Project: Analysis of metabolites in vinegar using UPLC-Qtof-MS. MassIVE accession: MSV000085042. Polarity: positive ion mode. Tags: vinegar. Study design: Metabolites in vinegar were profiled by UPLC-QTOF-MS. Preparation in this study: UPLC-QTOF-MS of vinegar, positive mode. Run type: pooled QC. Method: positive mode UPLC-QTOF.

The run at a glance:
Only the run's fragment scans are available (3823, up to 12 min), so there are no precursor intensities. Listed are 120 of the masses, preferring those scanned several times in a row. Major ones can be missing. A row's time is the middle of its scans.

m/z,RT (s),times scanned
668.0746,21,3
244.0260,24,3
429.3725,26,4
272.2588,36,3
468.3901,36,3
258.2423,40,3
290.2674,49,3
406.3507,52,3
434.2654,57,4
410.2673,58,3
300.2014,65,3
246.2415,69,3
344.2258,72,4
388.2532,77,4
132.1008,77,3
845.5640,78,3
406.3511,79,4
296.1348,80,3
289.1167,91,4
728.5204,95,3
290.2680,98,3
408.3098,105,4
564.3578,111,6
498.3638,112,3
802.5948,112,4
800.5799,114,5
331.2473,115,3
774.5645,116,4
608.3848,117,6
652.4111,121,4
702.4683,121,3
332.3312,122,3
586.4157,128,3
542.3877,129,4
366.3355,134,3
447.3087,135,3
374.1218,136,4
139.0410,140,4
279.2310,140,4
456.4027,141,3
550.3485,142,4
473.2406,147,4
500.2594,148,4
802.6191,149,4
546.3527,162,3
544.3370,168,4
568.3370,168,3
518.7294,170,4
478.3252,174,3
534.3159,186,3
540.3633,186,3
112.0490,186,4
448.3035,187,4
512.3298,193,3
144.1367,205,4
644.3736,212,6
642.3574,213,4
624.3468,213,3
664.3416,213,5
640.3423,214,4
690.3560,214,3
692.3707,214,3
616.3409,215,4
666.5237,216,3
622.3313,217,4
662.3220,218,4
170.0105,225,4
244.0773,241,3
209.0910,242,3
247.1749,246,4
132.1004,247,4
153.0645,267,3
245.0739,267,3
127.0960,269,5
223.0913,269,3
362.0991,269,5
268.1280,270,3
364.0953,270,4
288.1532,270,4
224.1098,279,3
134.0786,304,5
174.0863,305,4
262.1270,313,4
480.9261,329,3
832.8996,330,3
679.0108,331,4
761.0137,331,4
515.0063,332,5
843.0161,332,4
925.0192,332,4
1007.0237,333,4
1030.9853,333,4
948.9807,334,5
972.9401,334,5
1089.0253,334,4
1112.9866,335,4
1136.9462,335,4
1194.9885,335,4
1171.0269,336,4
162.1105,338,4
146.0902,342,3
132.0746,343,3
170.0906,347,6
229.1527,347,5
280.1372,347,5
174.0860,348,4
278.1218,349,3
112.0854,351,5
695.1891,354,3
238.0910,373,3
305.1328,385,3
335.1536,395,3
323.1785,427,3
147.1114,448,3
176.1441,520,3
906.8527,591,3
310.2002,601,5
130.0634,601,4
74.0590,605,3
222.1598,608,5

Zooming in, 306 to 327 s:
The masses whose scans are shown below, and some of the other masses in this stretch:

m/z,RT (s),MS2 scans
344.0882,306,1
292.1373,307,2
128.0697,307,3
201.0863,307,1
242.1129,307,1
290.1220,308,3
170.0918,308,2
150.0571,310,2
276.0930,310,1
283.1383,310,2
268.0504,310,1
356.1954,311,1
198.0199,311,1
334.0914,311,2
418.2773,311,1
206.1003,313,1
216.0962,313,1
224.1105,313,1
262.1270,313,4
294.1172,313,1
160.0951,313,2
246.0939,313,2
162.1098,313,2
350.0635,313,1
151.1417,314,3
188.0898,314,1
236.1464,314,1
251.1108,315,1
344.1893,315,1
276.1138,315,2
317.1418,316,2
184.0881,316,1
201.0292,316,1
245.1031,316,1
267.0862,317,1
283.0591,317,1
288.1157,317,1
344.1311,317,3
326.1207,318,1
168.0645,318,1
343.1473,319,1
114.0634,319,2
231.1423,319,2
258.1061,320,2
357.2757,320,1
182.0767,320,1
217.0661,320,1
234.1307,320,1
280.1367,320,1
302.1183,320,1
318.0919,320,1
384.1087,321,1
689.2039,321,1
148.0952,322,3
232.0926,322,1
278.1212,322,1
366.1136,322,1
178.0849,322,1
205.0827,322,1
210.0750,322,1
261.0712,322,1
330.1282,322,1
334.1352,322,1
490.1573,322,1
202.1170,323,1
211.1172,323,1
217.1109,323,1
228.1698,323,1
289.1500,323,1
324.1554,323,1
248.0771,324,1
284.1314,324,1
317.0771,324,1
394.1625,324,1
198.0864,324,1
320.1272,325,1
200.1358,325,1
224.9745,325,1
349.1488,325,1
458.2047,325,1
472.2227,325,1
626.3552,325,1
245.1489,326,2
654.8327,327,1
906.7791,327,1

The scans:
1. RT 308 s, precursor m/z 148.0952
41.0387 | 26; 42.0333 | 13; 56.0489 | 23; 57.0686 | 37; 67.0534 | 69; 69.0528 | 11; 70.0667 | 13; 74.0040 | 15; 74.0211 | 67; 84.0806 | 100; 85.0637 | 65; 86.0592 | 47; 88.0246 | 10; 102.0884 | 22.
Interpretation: The ion is C6H14NO3+. Class: Carboxylic acids and derivatives.

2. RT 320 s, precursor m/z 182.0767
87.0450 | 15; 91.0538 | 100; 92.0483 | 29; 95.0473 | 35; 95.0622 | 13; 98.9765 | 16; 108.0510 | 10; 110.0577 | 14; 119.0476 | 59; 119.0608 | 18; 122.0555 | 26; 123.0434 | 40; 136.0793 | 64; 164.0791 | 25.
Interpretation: Neutral losses: C2H4O2 to 122.0555. Ion C7H13NNaO3+, likely [M+Na]+ of C7H13NO3; structure open. This ion alone may not settle the call.

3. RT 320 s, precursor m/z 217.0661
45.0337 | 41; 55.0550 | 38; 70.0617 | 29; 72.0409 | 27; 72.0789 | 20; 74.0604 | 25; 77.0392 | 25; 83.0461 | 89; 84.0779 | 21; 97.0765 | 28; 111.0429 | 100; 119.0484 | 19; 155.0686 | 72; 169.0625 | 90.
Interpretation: Neutral losses: CH4S to 169.0625. Small ions: 97.0765 C5H9N2+, 74.0604 C3H8NO+, 55.0550 C4H7+, 45.0337 C2H5O+.

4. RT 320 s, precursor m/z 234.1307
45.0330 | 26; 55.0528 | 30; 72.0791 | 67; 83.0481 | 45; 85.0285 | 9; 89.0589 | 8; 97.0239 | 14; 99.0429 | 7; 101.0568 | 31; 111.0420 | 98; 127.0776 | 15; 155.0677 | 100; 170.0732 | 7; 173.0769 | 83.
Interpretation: Neutral losses: C6H10O5 to 72.0791. Best ion formula, uncertain: C10H20NO5+.
Possible structures for C10H16O5 [M+NH4]+ (probability):
- Lactone G (AA-DEG), O=C1CCCCC(=O)OCCOCCO1: 0.15
- not listed: 0.85

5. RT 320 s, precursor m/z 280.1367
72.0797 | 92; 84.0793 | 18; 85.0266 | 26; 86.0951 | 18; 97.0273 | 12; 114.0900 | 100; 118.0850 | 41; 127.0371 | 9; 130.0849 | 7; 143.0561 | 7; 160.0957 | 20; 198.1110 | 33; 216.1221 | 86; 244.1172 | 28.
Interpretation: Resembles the [M+H]+ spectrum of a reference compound (CC(C)(C)C(N)C(=O)OCC(=O)C(O)C(O)C(O)CO, m/z 294.1547); the precursor differs by -CH2. That gives C11H21NO7 ([M+H]+). The link is tentative.

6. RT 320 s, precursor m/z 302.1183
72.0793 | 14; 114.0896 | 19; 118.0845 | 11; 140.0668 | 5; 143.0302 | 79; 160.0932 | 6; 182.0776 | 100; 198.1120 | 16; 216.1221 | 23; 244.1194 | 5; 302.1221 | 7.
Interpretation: Appears at about the same time as scan 5, and together they fit one molecule, C11H21NO7, as [M+H]+ there and [M+Na]+ here. That would make the ion C11H21NNaO7+.

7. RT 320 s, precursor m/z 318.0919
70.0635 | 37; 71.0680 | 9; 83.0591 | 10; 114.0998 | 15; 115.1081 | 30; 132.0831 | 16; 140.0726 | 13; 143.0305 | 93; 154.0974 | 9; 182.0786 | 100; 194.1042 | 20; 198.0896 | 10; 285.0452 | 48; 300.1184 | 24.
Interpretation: Comes out with scan 5, and the two masses fit one molecule, C11H21NO7, as [M+H]+ there and [M+K]+ here. So this ion is probably C11H21KNO7+.

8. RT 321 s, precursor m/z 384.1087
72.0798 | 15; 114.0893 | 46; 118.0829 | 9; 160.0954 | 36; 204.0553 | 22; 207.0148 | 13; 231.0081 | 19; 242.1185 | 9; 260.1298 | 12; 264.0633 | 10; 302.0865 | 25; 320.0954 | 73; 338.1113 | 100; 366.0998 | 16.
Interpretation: Neutral losses: H2O to 366.0998, CH2O2 + H2O to 320.0954. Small ions: 72.0798 C4H10N+.

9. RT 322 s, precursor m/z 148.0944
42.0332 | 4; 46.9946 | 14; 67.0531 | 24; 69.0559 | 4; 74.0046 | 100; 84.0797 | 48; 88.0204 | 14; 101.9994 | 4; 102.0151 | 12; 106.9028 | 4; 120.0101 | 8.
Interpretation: Neutral losses: CH2O2 + H2O to 84.0797. Best ion formula, uncertain: C6H14NO3+. Much of the strong signal is not assigned to this ion.

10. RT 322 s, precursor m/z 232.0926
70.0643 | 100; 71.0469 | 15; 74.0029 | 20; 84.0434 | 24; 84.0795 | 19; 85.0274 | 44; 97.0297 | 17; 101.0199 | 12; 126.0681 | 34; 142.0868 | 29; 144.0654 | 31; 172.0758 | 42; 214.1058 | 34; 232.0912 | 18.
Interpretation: Small ions: 97.0297 C5H5O2+, 84.0795 C5H10N+, 70.0643 C4H8N+. Ranked ion formulas (unconfirmed): C13H14NO3+ 0.64. Top candidate: [M+H]+ of C13H13NO3.

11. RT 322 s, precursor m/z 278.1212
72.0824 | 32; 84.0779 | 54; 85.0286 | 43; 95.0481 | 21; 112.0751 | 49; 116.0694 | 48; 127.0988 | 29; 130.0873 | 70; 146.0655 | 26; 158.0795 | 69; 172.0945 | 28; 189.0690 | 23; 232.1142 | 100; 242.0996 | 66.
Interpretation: The ion is C11H20NO7+. Class: Carboxylic acids and derivatives.
Possible structures (probability):
- CC(C)C(NC(=O)C(O)C(O)C(O)C(O)CO)C(=O)O as [M+H-H2O]+: 0.07
- CC(C)C(N=CC1(O)OCC(O)C(O)C1O)C(=O)O as [M+H]+: 0.05
- not listed: 0.88

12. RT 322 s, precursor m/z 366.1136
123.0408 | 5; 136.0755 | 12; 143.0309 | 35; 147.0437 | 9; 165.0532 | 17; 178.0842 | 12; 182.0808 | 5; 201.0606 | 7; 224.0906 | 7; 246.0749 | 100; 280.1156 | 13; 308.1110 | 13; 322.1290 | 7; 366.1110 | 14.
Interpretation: Neutral losses: C3H2O3 to 280.1156. Best ion formula, uncertain: C15H21NNaO8+. This ion alone may not settle the call.

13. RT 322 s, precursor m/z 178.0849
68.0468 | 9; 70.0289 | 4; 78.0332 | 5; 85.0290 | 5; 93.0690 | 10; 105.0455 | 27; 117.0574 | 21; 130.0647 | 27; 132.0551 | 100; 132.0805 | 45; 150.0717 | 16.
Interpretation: The ion is C10H12NO2+.

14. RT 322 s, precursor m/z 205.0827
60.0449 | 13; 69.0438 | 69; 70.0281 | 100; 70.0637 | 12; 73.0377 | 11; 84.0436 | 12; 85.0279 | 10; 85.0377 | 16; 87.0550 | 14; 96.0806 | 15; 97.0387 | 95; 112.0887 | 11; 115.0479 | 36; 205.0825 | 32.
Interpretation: Small ions: 87.0550 C3H7N2O+, 85.0377 C3H5N2O+, 70.0281 C3H4NO+, 69.0438 C3H5N2+, 60.0449 C2H6NO+. Ranked ion formulas (unconfirmed): C7H13N2O5+ 0.11.

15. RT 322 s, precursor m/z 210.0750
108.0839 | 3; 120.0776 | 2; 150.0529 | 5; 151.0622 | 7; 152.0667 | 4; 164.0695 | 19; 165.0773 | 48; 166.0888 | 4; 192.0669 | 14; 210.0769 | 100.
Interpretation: The ion is C10H12NO4+.

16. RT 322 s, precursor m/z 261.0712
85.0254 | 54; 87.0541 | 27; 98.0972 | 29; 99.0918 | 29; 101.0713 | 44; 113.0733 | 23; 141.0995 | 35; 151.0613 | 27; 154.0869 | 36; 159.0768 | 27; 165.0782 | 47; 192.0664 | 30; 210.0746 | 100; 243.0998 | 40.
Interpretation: Small ions: 101.0713 C4H9N2O+, 99.0918 C5H11N2+, 87.0541 C3H7N2O+.

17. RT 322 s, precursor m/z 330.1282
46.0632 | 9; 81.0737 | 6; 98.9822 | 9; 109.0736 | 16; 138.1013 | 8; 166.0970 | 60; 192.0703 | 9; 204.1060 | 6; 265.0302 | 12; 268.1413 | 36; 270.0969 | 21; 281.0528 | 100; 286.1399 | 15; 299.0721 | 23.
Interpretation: Neutral losses: CO2 to 286.1399. Small ions: 46.0632 C2H8N+.

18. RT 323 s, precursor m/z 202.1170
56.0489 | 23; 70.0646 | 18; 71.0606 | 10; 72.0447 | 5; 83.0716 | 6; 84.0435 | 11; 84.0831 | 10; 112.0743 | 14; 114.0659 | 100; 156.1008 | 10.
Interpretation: Small ions: 72.0447 C3H6NO+, 71.0606 C3H7N2+, 70.0646 C4H8N+, 56.0489 C3H6N+. Ranked ion formulas (unconfirmed): C8H16N3O3+ 0.56. Top candidate: [M+H]+ of C8H15N3O3.

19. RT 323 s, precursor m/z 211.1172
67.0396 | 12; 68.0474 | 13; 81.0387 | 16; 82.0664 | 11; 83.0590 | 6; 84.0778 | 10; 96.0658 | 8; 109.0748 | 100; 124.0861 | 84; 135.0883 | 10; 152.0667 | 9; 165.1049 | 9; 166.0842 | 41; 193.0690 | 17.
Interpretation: Small ions: 82.0664 C5H8N+. Ranked ion formulas (unconfirmed): C9H15N4O2+ 0.53.

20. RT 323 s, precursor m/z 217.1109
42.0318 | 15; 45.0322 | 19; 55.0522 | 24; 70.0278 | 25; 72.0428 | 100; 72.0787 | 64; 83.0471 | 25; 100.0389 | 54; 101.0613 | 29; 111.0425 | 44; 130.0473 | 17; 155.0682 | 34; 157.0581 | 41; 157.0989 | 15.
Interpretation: Small ions: 72.0787 C4H10N+, 72.0428 C3H6NO+, 70.0278 C3H4NO+, 45.0322 C2H5O+, 42.0318 C2H4N+.

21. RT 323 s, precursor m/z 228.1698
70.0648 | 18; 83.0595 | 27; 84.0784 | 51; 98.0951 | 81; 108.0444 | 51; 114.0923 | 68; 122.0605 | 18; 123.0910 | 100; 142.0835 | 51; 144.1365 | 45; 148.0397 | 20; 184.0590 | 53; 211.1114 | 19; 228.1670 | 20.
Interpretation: Small ions: 114.0923 C6H12NO+, 98.0951 C6H12N+, 84.0784 C5H10N+, 70.0648 C4H8N+. Ranked ion formulas (unconfirmed): C11H22N3O2+ 0.22.

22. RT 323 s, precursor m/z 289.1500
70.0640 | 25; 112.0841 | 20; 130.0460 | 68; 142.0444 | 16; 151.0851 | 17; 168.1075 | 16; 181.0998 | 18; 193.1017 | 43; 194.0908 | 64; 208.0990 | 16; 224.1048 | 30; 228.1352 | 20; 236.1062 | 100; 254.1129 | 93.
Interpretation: Neutral losses: H2O + NH3 to 254.1129. Small ions: 70.0640 C4H8N+.

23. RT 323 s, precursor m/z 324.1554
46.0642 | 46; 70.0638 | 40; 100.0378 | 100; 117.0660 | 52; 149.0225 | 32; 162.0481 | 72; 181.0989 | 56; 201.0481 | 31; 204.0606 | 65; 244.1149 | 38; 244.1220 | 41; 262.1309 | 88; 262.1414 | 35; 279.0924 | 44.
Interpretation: Small ions: 70.0638 C4H8N+, 46.0642 C2H8N+.

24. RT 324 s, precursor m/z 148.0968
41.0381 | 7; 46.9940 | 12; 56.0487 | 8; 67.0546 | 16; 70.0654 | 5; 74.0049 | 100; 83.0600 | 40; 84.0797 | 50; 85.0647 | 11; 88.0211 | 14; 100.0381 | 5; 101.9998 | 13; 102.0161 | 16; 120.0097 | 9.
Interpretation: The ion is C6H14NO3+. Much of the strong signal is not assigned to this ion.

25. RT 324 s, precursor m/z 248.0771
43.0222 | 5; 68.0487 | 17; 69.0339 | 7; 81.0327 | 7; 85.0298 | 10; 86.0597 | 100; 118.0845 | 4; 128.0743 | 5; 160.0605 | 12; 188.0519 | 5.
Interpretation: Small ions: 86.0597 C4H8NO+, 85.0298 C4H5O2+. Ranked ion formulas (unconfirmed): C9H14NO7+ 0.09.

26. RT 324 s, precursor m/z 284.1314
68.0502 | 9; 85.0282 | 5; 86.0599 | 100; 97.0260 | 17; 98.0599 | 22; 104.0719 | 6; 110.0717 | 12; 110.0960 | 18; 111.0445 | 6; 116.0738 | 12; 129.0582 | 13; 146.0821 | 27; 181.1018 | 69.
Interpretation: Small ions: 86.0599 C4H8NO+, 68.0502 C4H6N+. Ranked ion formulas (unconfirmed): C14H22NO3S+ 0.14.

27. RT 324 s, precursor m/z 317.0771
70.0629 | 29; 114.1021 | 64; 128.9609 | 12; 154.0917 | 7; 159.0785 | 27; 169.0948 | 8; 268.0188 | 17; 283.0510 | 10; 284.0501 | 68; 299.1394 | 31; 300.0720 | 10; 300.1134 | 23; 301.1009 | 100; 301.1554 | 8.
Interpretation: Small ions: 70.0629 C4H8N+.

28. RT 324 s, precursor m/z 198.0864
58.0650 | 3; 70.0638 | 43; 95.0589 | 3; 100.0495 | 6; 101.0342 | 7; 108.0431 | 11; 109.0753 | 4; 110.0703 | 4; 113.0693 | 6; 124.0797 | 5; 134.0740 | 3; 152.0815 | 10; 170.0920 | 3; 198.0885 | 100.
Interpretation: Neutral losses: CH2O2 to 152.0815. Best ion formula, uncertain: C8H12N3O3+.

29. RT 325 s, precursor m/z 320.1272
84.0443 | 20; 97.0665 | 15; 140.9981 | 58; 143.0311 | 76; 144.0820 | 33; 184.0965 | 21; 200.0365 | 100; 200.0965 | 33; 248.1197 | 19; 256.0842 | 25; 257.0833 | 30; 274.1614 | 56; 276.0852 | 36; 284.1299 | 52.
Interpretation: Ranked ion formulas (unconfirmed): C17H19FNO4+ 0.20.

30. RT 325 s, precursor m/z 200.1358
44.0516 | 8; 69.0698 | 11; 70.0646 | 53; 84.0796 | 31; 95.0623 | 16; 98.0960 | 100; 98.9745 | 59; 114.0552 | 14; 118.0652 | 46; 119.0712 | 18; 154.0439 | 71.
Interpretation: No confident match or formula.

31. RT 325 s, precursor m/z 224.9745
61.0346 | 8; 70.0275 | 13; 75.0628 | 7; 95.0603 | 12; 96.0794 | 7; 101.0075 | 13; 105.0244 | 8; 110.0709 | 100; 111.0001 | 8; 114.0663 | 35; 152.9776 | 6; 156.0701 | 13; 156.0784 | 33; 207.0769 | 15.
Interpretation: Unassigned.

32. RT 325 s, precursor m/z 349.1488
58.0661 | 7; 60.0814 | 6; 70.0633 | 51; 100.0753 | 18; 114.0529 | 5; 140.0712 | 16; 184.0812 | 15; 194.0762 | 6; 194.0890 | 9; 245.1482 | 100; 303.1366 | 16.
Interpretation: Small ions: 70.0633 C4H8N+, 60.0814 C3H10N+, 58.0661 C3H8N+. Ranked ion formulas (unconfirmed): C16H21N4O5+ 0.33.

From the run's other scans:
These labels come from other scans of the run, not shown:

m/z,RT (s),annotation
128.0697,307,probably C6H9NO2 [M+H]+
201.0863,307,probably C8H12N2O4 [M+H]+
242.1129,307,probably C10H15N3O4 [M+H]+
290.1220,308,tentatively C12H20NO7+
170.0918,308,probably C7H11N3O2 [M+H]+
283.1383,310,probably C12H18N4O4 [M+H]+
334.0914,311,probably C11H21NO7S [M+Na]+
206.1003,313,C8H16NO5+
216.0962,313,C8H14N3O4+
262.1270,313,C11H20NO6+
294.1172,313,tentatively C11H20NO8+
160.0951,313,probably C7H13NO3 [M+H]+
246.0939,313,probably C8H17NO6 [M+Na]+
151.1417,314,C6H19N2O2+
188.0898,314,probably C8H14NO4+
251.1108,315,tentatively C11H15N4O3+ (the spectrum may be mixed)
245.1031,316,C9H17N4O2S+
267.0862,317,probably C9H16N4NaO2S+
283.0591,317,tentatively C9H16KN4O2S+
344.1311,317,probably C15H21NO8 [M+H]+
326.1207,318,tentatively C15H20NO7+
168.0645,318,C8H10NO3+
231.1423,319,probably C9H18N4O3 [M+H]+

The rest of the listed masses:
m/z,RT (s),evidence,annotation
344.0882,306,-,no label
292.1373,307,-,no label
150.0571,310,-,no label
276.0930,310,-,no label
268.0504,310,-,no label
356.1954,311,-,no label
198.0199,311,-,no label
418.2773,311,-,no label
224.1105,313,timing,probably [M+H]+ of the molecule that gives 246.0939 (C8H17NO6)
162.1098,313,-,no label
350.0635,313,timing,probably [M+K]+ of the molecule that gives 334.0914 (C11H21NO7S)
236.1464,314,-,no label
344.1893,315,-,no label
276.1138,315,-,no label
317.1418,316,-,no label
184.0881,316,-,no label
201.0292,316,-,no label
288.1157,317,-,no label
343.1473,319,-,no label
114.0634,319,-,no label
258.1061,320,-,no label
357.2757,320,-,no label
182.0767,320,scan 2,probably C7H13NO3 [M+Na]+
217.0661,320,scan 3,no label
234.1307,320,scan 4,tentatively C10H20NO5+
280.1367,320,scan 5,probably C11H21NO7 [M+H]+
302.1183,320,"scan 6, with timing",probably [M+Na]+ of the molecule that gives 280.1367 (C11H21NO7)
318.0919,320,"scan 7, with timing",probably [M+K]+ of the molecule that gives 280.1367 (C11H21NO7)
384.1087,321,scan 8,no label
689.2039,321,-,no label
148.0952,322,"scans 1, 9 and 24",C6H14NO3+
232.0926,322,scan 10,no label
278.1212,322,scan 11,C11H20NO7+
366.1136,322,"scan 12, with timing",probably [M+Na]+ of the molecule that gives 344.1311 (C15H21NO8)
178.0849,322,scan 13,C10H12NO2+
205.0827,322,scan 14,no label
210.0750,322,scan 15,C10H12NO4+
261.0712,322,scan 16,no label
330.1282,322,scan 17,no label
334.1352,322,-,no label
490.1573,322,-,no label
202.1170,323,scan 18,no label
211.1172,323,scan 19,no label
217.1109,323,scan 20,no label
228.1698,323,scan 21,no label
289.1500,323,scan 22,no label
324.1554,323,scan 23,no label
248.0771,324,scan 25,no label
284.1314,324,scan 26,no label
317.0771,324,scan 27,no label
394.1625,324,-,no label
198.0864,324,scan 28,tentatively C8H12N3O3+
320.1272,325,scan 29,no label
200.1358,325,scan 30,no label
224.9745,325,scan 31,no label
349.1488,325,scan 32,no label
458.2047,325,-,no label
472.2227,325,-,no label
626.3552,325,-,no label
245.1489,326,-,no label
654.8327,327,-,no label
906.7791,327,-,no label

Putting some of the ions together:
- At 311 s, 2 masses probably come from one molecule, C11H21NO7S: 334.0914 [M+Na]+ and 350.0635 [M+K]+.
- At 313 s, 2 masses probably come from one molecule, C8H17NO6: 246.0939 [M+Na]+ and 224.1105 [M+H]+.
- At 317 s, 2 masses probably come from one molecule, C15H21NO8: 344.1311 [M+H]+ and 366.1136 [M+Na]+.
- At 320 s, 3 masses probably come from one molecule, C11H21NO7: 280.1367 [M+H]+, 302.1183 [M+Na]+ and 318.0919 [M+K]+.